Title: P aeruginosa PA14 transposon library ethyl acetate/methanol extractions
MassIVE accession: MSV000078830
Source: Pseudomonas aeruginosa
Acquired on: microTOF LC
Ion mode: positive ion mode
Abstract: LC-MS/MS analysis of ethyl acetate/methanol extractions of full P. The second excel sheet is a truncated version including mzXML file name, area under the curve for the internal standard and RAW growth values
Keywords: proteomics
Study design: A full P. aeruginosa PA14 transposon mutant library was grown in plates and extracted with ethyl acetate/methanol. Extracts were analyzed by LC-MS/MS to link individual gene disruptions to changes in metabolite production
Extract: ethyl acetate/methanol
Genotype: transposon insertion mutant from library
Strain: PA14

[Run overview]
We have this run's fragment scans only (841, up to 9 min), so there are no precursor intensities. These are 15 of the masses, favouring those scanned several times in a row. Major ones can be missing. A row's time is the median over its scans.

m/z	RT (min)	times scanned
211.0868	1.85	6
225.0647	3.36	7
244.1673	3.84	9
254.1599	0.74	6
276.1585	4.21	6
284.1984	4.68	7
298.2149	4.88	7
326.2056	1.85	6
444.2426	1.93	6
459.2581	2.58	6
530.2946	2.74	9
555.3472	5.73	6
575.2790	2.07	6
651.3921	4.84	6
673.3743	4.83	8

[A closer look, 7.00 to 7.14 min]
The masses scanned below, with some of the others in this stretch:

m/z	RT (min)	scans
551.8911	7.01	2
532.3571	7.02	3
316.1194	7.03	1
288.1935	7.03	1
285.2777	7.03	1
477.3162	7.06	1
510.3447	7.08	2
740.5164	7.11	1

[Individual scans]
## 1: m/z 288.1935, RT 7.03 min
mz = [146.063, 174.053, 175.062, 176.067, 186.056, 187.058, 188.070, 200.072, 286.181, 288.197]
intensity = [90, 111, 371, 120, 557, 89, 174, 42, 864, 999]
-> Tentative composition C18H26NO2+.

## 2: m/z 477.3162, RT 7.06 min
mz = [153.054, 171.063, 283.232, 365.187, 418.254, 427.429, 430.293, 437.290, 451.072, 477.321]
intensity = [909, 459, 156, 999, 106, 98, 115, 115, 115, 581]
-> Tentative composition C26H46NaO6+. This scan alone may not settle the call.

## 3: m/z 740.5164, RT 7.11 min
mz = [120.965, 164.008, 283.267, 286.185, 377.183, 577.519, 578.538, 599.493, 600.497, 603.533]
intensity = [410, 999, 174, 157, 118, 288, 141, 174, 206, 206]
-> A weak lead: PE 34:1, C39H76NO8P, [M+Na]+. Estimated probability 0.61.
Peaks:
- 603.533 C37H72NaO4+ (C2H4NO4P lost)
- 164.008 C2H8NNaO4P+

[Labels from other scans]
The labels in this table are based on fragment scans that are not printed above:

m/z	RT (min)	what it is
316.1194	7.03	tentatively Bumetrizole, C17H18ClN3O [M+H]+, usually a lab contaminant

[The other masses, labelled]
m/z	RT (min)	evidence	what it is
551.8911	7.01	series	probably an ethoxylated polymer, one of a series with steps of C2H4O
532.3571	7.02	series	probably an ethoxylated polymer, one of a series with steps of C2H4O
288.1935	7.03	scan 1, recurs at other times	tentatively C18H26NO2+ (perhaps background, or a peak's tail)
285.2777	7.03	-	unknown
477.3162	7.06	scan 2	tentatively C26H46NaO6+
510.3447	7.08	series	probably an ethoxylated polymer, one of a series with steps of C2H4O
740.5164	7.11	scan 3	tentatively PE 34:1, C39H76NO8P [M+Na]+